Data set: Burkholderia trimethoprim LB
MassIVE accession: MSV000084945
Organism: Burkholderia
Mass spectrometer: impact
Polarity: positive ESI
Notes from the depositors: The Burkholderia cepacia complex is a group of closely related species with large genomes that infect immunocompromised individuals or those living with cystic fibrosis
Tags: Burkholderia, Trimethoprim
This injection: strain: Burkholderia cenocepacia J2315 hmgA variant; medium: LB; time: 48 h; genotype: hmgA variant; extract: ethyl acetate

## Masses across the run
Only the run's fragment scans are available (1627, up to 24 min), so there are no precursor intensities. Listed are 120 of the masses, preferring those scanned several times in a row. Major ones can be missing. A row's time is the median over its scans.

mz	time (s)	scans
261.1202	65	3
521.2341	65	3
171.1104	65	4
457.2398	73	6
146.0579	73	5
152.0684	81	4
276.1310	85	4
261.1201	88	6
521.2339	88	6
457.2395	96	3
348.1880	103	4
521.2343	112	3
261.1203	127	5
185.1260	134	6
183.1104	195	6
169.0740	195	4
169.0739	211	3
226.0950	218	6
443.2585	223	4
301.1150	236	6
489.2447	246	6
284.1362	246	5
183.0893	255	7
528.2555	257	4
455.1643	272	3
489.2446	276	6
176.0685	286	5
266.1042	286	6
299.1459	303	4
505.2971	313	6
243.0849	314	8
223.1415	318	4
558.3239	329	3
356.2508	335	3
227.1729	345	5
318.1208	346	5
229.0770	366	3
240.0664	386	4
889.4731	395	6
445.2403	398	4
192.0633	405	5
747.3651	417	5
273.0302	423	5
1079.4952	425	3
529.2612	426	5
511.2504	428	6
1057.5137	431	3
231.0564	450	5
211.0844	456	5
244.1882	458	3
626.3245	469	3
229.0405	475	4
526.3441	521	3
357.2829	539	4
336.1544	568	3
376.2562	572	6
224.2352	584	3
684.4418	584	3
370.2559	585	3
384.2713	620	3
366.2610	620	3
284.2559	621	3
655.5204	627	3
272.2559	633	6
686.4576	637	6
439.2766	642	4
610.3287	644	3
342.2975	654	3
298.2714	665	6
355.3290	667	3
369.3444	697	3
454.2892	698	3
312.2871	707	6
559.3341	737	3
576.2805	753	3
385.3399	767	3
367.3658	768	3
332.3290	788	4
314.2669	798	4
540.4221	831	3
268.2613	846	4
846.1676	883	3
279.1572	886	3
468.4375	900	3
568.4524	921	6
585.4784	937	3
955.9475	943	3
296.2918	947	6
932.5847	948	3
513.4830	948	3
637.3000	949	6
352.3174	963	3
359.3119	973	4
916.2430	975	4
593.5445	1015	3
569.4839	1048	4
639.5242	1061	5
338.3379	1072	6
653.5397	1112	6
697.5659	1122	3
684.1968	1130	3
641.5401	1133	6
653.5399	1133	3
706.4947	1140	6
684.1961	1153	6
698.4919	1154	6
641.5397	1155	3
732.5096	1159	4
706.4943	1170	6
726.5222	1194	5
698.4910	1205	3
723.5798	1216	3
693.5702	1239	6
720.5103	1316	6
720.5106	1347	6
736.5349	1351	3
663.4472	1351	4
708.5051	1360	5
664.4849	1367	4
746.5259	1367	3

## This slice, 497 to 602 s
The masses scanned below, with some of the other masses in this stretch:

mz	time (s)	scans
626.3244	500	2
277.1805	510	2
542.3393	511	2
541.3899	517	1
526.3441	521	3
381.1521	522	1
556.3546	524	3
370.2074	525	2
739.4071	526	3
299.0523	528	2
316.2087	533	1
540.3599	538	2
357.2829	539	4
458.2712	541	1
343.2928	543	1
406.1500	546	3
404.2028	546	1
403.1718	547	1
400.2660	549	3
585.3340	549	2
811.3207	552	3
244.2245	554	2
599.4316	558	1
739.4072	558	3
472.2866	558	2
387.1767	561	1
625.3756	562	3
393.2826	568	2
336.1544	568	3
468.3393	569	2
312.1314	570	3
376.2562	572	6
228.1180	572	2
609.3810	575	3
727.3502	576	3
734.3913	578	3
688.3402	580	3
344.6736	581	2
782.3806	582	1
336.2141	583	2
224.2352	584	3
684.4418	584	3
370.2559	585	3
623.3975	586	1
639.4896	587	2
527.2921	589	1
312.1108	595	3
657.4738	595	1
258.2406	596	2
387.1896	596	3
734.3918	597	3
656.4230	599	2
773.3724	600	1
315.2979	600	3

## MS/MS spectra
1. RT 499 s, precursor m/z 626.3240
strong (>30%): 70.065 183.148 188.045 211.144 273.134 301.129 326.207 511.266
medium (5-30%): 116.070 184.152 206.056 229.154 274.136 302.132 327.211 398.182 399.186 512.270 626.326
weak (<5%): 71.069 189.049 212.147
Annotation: Likely formula C31H43N7O7 ([M+H]+, ion C31H44N7O7+).
Peak formulas, by exact mass: 626.326 = C31H44N7O7+ (precursor); 301.129 = C15H17N4O3+; 273.134 = C14H17N4O2+; 229.154 = C11H21N2O3+; 211.144 = C11H19N2O2+; 206.056 = C9H8N3O3+; 188.045 = C9H6N3O2+; 183.148 = C10H19N2O+; 116.070 = C5H10NO2+; 70.065 = C4H8N+

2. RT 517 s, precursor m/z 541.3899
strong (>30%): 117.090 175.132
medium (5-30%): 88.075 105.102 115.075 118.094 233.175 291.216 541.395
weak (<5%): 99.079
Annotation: Tentatively PPG (9), CC(O)COC(C)COC(C)COC(C)COC(C)COC(C)COC(C)COC(C)COC(C)CO (C27H56O10, [M+H]+). Likely class: Organooxygen compounds.
Peak formulas, by exact mass: 541.395 = C27H57O10+ (precursor); 291.216 = C15H31O5+; 233.175 = C12H25O4+; 175.132 = C9H19O3+; 117.090 = C6H13O2+; 115.075 = C6H11O2+; 99.079 = C6H11O+
Chance of each structure for C27H56O10 [M+H]+: PPG (9), CC(O)COC(C)COC(C)COC(C)COC(C)COC(C)COC(C)COC(C)COC(C)CO 66%; other 34%

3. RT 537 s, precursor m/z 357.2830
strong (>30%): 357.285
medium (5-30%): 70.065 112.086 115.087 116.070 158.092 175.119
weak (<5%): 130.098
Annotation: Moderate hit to Arg-C12:0, CCCCCCCCCCCC(=O)NC(CCCN=C(N)N)C(=O)O; C18H36N4O3 as [M+H]+. The formula is firmer than the structure. The spectrum does not place double bonds or branches.
Peak formulas, by exact mass: 357.285 = C18H37N4O3+ (precursor); 175.119 = C6H15N4O2+; 158.092 = C6H12N3O2+; 130.098 = C5H12N3O+; 116.070 = C5H10NO2+; 115.087 = C5H11N2O+; 112.086 = C5H10N3+; 70.065 = C4H8N+

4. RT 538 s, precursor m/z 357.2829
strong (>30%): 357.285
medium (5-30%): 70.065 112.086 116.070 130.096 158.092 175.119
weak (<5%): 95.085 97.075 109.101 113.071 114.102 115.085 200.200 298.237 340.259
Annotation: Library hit: Arg-C12:0; C18H36N4O3; [M+H]+; CCCCCCCCCCCC(=O)NC(CCCN=C(N)N)C(=O)O. Branching and double-bond position are not determined by this spectrum.
Peak formulas, by exact mass: 357.285 = C18H37N4O3+ (precursor); 340.259 = C18H34N3O3+; 298.237 = C17H32NO3+; 200.200 = C12H26NO+; 175.119 = C6H15N4O2+; 158.092 = C6H12N3O2+; 130.096 = C5H12N3O+; 116.070 = C5H10NO2+; 114.102 = C5H12N3+; 113.071 = C5H9N2O+; 112.086 = C5H10N3+; 109.101 = C8H13+; 97.075 = C5H9N2+; 95.085 = C7H11+; 70.065 = C4H8N+

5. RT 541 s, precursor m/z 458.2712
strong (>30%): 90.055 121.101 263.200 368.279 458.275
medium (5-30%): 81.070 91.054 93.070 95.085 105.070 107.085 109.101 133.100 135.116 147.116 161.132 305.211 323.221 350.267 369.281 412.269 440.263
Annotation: Likely formula C23H39NO8 ([M+H]+, ion C23H40NO8+).
Peak formulas, by exact mass: 458.275 = C23H40NO8+ (precursor); 440.263 = C23H38NO7+; 412.269 = C22H38NO6+; 368.279 = C21H38NO4+; 350.267 = C21H36NO3+; 323.221 = C19H31O4+; 305.211 = C19H29O3+; 263.200 = C17H27O2+; 161.132 = C12H17+; 147.116 = C11H15+; 135.116 = C10H15+; 133.100 = C10H13+; 121.101 = C9H13+; 109.101 = C8H13+; 107.085 = C8H11+; 105.070 = C8H9+; 95.085 = C7H11+; 93.070 = C7H9+; 91.054 = C7H7+; 90.055 = C3H8NO2+; 81.070 = C6H9+

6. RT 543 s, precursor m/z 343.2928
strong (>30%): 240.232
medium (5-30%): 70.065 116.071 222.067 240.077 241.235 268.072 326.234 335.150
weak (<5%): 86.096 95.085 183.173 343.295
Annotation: Composition C19H39N2O3+; not identified further.
Peak formulas, by exact mass: 343.295 = C19H39N2O3+ (precursor); 240.232 = C15H30NO+; 183.173 = C12H23O+; 116.071 = C5H10NO2+; 86.096 = C5H12N+; 70.065 = C4H8N+

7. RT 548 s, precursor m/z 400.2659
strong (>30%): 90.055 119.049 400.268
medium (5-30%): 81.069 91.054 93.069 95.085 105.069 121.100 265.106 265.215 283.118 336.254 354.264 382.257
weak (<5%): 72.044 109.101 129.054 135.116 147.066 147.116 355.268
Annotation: Likely formula C21H37NO6 ([M+H]+, ion C21H38NO6+).
Peak formulas, by exact mass: 400.268 = C21H38NO6+ (precursor); 382.257 = C21H36NO5+; 265.215 = C17H29O2+; 147.066 = C6H11O4+; 121.100 = C9H13+; 119.049 = C8H7O+; 109.101 = C8H13+; 105.069 = C8H9+; 95.085 = C7H11+; 93.069 = C7H9+; 91.054 = C7H7+; 90.055 = C3H8NO2+; 81.069 = C6H9+

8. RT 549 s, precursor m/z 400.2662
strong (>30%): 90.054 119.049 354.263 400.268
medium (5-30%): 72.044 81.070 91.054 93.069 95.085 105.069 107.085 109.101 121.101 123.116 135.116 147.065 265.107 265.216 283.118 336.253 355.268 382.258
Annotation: Likely formula C21H37NO6 ([M+H]+, ion C21H38NO6+).
Peak formulas, by exact mass: 400.268 = C21H38NO6+ (precursor); 382.258 = C21H36NO5+; 354.263 = C20H36NO4+; 336.253 = C20H34NO3+; 265.216 = C17H29O2+; 147.065 = C6H11O4+; 135.116 = C10H15+; 123.116 = C9H15+; 121.101 = C9H13+; 119.049 = C8H7O+; 109.101 = C8H13+; 107.085 = C8H11+; 105.069 = C8H9+; 95.085 = C7H11+; 93.069 = C7H9+; 91.054 = C7H7+; 90.054 = C3H8NO2+; 81.070 = C6H9+; 72.044 = C3H6NO+

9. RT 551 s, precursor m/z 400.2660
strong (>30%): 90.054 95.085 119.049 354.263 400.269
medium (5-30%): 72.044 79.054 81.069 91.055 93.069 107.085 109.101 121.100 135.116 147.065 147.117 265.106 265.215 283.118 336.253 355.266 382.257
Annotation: Likely formula C21H37NO6 ([M+H]+, ion C21H38NO6+).
Peak formulas, by exact mass: 400.269 = C21H38NO6+ (precursor); 382.257 = C21H36NO5+; 354.263 = C20H36NO4+; 336.253 = C20H34NO3+; 265.215 = C17H29O2+; 147.117 = C11H15+; 147.065 = C6H11O4+; 135.116 = C10H15+; 121.100 = C9H13+; 119.049 = C8H7O+; 109.101 = C8H13+; 107.085 = C8H11+; 95.085 = C7H11+; 93.069 = C7H9+; 91.055 = C7H7+; 90.054 = C3H8NO2+; 81.069 = C6H9+; 79.054 = C6H7+; 72.044 = C3H6NO+

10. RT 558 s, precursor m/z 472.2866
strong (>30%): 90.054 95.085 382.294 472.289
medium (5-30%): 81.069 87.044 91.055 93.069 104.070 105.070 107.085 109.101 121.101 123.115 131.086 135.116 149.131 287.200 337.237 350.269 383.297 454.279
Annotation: Composition C24H42NO8+; not identified further. Likely class: Carboxylic acids and derivatives.
Peak formulas, by exact mass: 472.289 = C24H42NO8+ (precursor); 454.279 = C24H40NO7+; 382.294 = C22H40NO4+; 337.237 = C20H33O4+; 149.131 = C11H17+; 135.116 = C10H15+; 131.086 = C10H11+; 121.101 = C9H13+; 109.101 = C8H13+; 107.085 = C8H11+; 105.070 = C8H9+; 104.070 = C4H10NO2+; 95.085 = C7H11+; 93.069 = C7H9+; 90.054 = C3H8NO2+; 87.044 = C4H7O2+; 81.069 = C6H9+

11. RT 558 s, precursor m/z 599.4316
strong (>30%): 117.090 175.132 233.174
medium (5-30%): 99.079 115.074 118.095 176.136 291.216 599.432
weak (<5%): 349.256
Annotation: PPG (10), CC(O)COC(C)COC(C)COC(C)COC(C)COC(C)COC(C)COC(C)COC(C)COC(C)CO or a close isomer (C30H62O11, [M+H]+). Likely class: Organooxygen compounds.
Peak formulas, by exact mass: 599.432 = C30H63O11+ (precursor); 291.216 = C15H31O5+; 233.174 = C12H25O4+; 175.132 = C9H19O3+; 117.090 = C6H13O2+; 115.074 = C6H11O2+
Chance of each structure for C30H62O11 [M+H]+: PPG (10), CC(O)COC(C)COC(C)COC(C)COC(C)COC(C)COC(C)COC(C)COC(C)COC(C)CO 50%; CC(O)COC(C)COC(C)COC(C)COC(C)COCC(C)OCC(C)OCC(C)OCC(C)OCC(C)O 9%; other 41%

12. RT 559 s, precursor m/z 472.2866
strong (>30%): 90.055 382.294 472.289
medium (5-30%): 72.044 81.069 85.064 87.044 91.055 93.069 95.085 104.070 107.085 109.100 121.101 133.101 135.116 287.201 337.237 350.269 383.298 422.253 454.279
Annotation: Composition C24H42NO8+; not identified further. Likely class: Carboxylic acids and derivatives.
Peak formulas, by exact mass: 472.289 = C24H42NO8+ (precursor); 454.279 = C24H40NO7+; 422.253 = C23H36NO6+; 382.294 = C22H40NO4+; 350.269 = C21H36NO3+; 337.237 = C20H33O4+; 135.116 = C10H15+; 133.101 = C10H13+; 121.101 = C9H13+; 109.100 = C8H13+; 107.085 = C8H11+; 104.070 = C4H10NO2+; 95.085 = C7H11+; 93.069 = C7H9+; 91.055 = C7H7+; 90.055 = C3H8NO2+; 87.044 = C4H7O2+; 85.064 = C5H9O+; 81.069 = C6H9+; 72.044 = C3H6NO+

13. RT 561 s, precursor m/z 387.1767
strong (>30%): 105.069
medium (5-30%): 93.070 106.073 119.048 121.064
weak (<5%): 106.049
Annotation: Likely formula C22H26O6 ([M+H]+, ion C22H27O6+).
Peak formulas, by exact mass: 121.064 = C8H9O+; 119.048 = C8H7O+; 105.069 = C8H9+; 93.070 = C7H9+
Chance of each structure for C22H26O6 [M+H]+: Cc1ccc(C2OC3COC(c4ccc(C)cc4)OC3C(C(O)CO)O2)cc1 51%; Cc1ccc(C2OCC(C3OC(c4ccc(C)cc4)OC3C(O)CO)O2)cc1 5%; Cc1ccc(C2OCC(C(O)C(O)C3COC(c4ccc(C)cc4)O3)O2)cc1 4%; other 40%

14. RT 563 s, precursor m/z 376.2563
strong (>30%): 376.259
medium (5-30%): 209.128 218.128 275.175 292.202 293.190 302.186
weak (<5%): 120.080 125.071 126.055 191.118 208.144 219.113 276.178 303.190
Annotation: Composition C21H34N3O3+; not identified further. Likely class: Benzene and substituted derivatives.
Peak formulas, by exact mass: 376.259 = C21H34N3O3+ (precursor); 302.186 = C17H24N3O2+; 292.202 = C16H26N3O2+; 275.175 = C16H23N2O2+; 219.113 = C12H15N2O2+; 218.128 = C12H16N3O+; 209.128 = C11H17N2O2+; 208.144 = C11H18N3O+; 191.118 = C11H15N2O+; 126.055 = C6H8NO2+; 125.071 = C6H9N2O+; 120.080 = C8H10N+

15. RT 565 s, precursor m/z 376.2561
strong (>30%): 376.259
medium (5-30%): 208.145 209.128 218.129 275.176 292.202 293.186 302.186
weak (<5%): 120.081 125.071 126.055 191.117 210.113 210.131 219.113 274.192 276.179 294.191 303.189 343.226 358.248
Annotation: Composition C21H34N3O3+; not identified further.
Peak formulas, by exact mass: 376.259 = C21H34N3O3+ (precursor); 302.186 = C17H24N3O2+; 293.186 = C16H25N2O3+; 292.202 = C16H26N3O2+; 275.176 = C16H23N2O2+; 219.113 = C12H15N2O2+; 218.129 = C12H16N3O+; 210.113 = C11H16NO3+; 209.128 = C11H17N2O2+; 208.145 = C11H18N3O+; 191.117 = C11H15N2O+; 126.055 = C6H8NO2+; 125.071 = C6H9N2O+; 120.081 = C8H10N+

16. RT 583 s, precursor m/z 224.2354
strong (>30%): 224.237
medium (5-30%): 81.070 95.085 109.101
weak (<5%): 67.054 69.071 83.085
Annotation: Composition C15H30N+; not identified further.
Peak formulas, by exact mass: 224.237 = C15H30N+ (precursor); 109.101 = C8H13+; 95.085 = C7H11+; 83.085 = C6H11+; 81.070 = C6H9+; 67.054 = C5H7+

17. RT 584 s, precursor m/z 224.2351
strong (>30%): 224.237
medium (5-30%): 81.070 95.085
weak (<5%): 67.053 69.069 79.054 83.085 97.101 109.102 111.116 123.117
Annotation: Composition C15H30N+; not identified further.
Peak formulas, by exact mass: 224.237 = C15H30N+ (precursor); 123.117 = C9H15+; 111.116 = C8H15+; 109.102 = C8H13+; 97.101 = C7H13+; 95.085 = C7H11+; 83.085 = C6H11+; 81.070 = C6H9+; 79.054 = C6H7+; 69.069 = C5H9+; 67.053 = C5H7+

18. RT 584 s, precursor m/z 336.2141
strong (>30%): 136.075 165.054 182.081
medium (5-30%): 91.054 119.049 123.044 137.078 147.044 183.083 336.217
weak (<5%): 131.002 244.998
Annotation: C10:0 N-Acyl Tyrosine, C19H29NO4, [M+H]+, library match (level 2). SMILES C(Cc1ccc(O)cc1)(NC(=O)CCCCCCCCC)C(=O)O A positional isomer or stereoisomer could give the same spectrum. (Organic acids and derivatives > Carboxylic acids and derivatives).
Peak formulas, by exact mass: 336.217 = C19H30NO4+ (precursor); 182.081 = C9H12NO3+ (piece *NC(Cc1ccc(O)cc1)C(=O)O); 165.054 = C9H9O3+ (piece *C(Cc1ccc(O)cc1)C(=O)O); 147.044 = C9H7O2+; 136.075 = C8H10NO+ tyrosine immonium; 123.044 = C7H7O2+; 119.049 = C8H7O+; 91.054 = C7H7+ benzyl/tropylium

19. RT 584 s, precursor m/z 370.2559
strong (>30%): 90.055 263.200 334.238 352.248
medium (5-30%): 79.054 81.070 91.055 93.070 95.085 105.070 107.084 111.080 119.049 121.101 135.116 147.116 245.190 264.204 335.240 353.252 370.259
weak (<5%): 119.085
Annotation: Composition C20H36NO5+; not identified further.
Peak formulas, by exact mass: 370.259 = C20H36NO5+ (precursor); 352.248 = C20H34NO4+; 334.238 = C20H32NO3+; 263.200 = C17H27O2+; 245.190 = C17H25O+; 147.116 = C11H15+; 135.116 = C10H15+; 121.101 = C9H13+; 119.085 = C9H11+; 119.049 = C8H7O+; 111.080 = C7H11O+; 107.084 = C8H11+; 105.070 = C8H9+; 95.085 = C7H11+; 93.070 = C7H9+; 91.055 = C7H7+; 90.055 = C3H8NO2+; 81.070 = C6H9+; 79.054 = C6H7+

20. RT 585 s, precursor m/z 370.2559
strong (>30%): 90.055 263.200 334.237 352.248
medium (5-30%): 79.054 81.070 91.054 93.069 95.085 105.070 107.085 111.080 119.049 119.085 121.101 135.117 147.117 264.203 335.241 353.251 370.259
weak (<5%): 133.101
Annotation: Composition C20H36NO5+; not identified further.
Peak formulas, by exact mass: 370.259 = C20H36NO5+ (precursor); 352.248 = C20H34NO4+; 334.237 = C20H32NO3+; 263.200 = C17H27O2+; 147.117 = C11H15+; 135.117 = C10H15+; 133.101 = C10H13+; 121.101 = C9H13+; 119.085 = C9H11+; 119.049 = C8H7O+; 111.080 = C7H11O+; 107.085 = C8H11+; 105.070 = C8H9+; 95.085 = C7H11+; 93.069 = C7H9+; 91.054 = C7H7+; 90.055 = C3H8NO2+; 81.070 = C6H9+; 79.054 = C6H7+

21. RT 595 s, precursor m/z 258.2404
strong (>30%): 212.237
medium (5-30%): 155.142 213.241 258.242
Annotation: Likely formula C15H31NO2 ([M+H]+, ion C15H32NO2+).
Peak formulas, by exact mass: 258.242 = C15H32NO2+ (precursor); 212.237 = C14H30N+; 155.142 = C10H19O+
Chance of each structure for C15H31NO2 [M+H]+: 2-aminopentadecanoic acid, CCCCCCCCCCCCCC(N)C(=O)O 26%; other 74%

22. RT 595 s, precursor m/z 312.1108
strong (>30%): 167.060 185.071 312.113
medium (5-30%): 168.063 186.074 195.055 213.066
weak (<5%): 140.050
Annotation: Likely formula C20H13N3O ([M+H]+, ion C20H14N3O+).
Peak formulas, by exact mass: 312.113 = C20H14N3O+ (precursor); 195.055 = C12H7N2O+; 185.071 = C11H9N2O+; 167.060 = C11H7N2+; 140.050 = C10H6N+
Chance of each structure for C20H13N3O [M+H]+: (1H-Indol-3-yl)(9H-pyrido[3,4-b]indol-1-yl)methanone, O=C(c1c[nH]c2ccccc12)c1nccc2c1[nH]c1ccccc12 50%; Marinoquinoline F, O=C(c1c[nH]c2ccccc12)c1nc2ccccc2c2cc[nH]c12 12%; other 38%

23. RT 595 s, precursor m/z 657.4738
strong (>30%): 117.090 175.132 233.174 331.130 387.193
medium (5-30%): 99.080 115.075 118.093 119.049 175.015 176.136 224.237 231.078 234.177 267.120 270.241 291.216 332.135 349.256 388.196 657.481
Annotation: Best ion formula, uncertain: C33H69O12+. The call may need more than this one scan.
Peak formulas, by exact mass: 657.481 = C33H69O12+ (precursor); 291.216 = C15H31O5+; 233.174 = C12H25O4+; 175.132 = C9H19O3+; 119.049 = C8H7O+; 117.090 = C6H13O2+; 115.075 = C6H11O2+; 99.080 = C6H11O+
Chance of each structure for C33H68O12 [M+H]+: PPG (11), CC(O)COC(C)COC(C)COC(C)COC(C)COC(C)COC(C)COC(C)COC(C)COC(C)COC(C)CO 45%; other 55%

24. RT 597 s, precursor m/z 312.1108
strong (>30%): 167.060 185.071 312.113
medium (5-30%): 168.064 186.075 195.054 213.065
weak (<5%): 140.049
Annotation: Likely formula C20H13N3O ([M+H]+, ion C20H14N3O+).
Peak formulas, by exact mass: 312.113 = C20H14N3O+ (precursor); 185.071 = C11H9N2O+; 167.060 = C11H7N2+; 140.049 = C10H6N+
Chance of each structure for C20H13N3O [M+H]+: (1H-Indol-3-yl)(9H-pyrido[3,4-b]indol-1-yl)methanone, O=C(c1c[nH]c2ccccc12)c1nccc2c1[nH]c1ccccc12 50%; Marinoquinoline F, O=C(c1c[nH]c2ccccc12)c1nc2ccccc2c2cc[nH]c12 12%; other 38%

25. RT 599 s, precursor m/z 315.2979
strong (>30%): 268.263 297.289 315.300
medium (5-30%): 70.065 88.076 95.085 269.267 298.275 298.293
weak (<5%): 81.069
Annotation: Likely formula C18H38N2O2 ([M+H]+, ion C18H39N2O2+).
Peak formulas, by exact mass: 315.300 = C18H39N2O2+ (precursor); 297.289 = C18H37N2O+; 268.263 = C17H34NO+; 95.085 = C7H11+; 88.076 = C4H10NO+; 70.065 = C4H8N+

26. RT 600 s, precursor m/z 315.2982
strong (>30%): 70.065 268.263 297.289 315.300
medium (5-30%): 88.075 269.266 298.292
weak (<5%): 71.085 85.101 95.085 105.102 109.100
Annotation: Likely formula C18H38N2O2 ([M+H]+, ion C18H39N2O2+).
Peak formulas, by exact mass: 315.300 = C18H39N2O2+ (precursor); 297.289 = C18H37N2O+; 268.263 = C17H34NO+; 95.085 = C7H11+; 88.075 = C4H10NO+; 70.065 = C4H8N+

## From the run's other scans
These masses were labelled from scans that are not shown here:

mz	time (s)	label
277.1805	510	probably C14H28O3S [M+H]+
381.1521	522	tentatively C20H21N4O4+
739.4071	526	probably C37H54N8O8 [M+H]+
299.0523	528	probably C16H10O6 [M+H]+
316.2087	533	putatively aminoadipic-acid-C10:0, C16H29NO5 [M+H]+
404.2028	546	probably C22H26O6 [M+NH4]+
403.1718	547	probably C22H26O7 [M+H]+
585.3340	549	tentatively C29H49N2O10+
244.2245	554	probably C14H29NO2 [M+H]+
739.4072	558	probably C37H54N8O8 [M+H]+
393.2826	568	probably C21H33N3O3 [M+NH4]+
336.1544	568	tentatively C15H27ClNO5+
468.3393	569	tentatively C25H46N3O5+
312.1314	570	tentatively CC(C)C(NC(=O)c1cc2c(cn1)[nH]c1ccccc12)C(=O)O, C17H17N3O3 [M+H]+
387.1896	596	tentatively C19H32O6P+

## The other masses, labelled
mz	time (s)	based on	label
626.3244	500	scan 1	probably C31H43N7O7 [M+H]+
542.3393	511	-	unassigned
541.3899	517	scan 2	tentatively PPG (9), C27H56O10 [M+H]+, usually a lab contaminant
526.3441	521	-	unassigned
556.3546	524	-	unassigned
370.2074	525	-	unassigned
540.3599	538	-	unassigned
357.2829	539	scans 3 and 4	putatively Arg-C12:0 or an isomer, C18H36N4O3 [M+H]+
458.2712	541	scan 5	probably C23H39NO8 [M+H]+
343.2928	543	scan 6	C19H39N2O3+
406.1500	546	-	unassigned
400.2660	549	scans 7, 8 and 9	probably C21H37NO6 [M+H]+
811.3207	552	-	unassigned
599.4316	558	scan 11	PPG (10) or an isomer, C30H62O11 [M+H]+, usually a lab contaminant
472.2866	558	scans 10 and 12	C24H42NO8+
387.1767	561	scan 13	probably C22H26O6 [M+H]+
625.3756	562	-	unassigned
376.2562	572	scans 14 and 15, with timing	probably [M+H]+ of the molecule that gives 393.2826 (C21H33N3O3)
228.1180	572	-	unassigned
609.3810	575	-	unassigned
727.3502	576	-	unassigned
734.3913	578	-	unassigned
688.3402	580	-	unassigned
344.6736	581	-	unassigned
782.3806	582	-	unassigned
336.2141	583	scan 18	putatively C10:0 N-Acyl Tyrosine, C19H29NO4 [M+H]+
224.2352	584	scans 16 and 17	C15H30N+
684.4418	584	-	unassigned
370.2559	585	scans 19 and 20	C20H36NO5+
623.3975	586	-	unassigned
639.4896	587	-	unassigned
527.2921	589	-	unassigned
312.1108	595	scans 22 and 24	probably C20H13N3O [M+H]+
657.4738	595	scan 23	tentatively C33H69O12+
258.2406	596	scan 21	probably C15H31NO2 [M+H]+
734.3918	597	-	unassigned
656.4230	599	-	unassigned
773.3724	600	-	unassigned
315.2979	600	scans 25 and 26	probably C18H38N2O2 [M+H]+

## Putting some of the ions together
- At 568 s, 2 masses probably come from one molecule, C21H33N3O3: 393.2826 [M+NH4]+ and 376.2562 [M+H]+.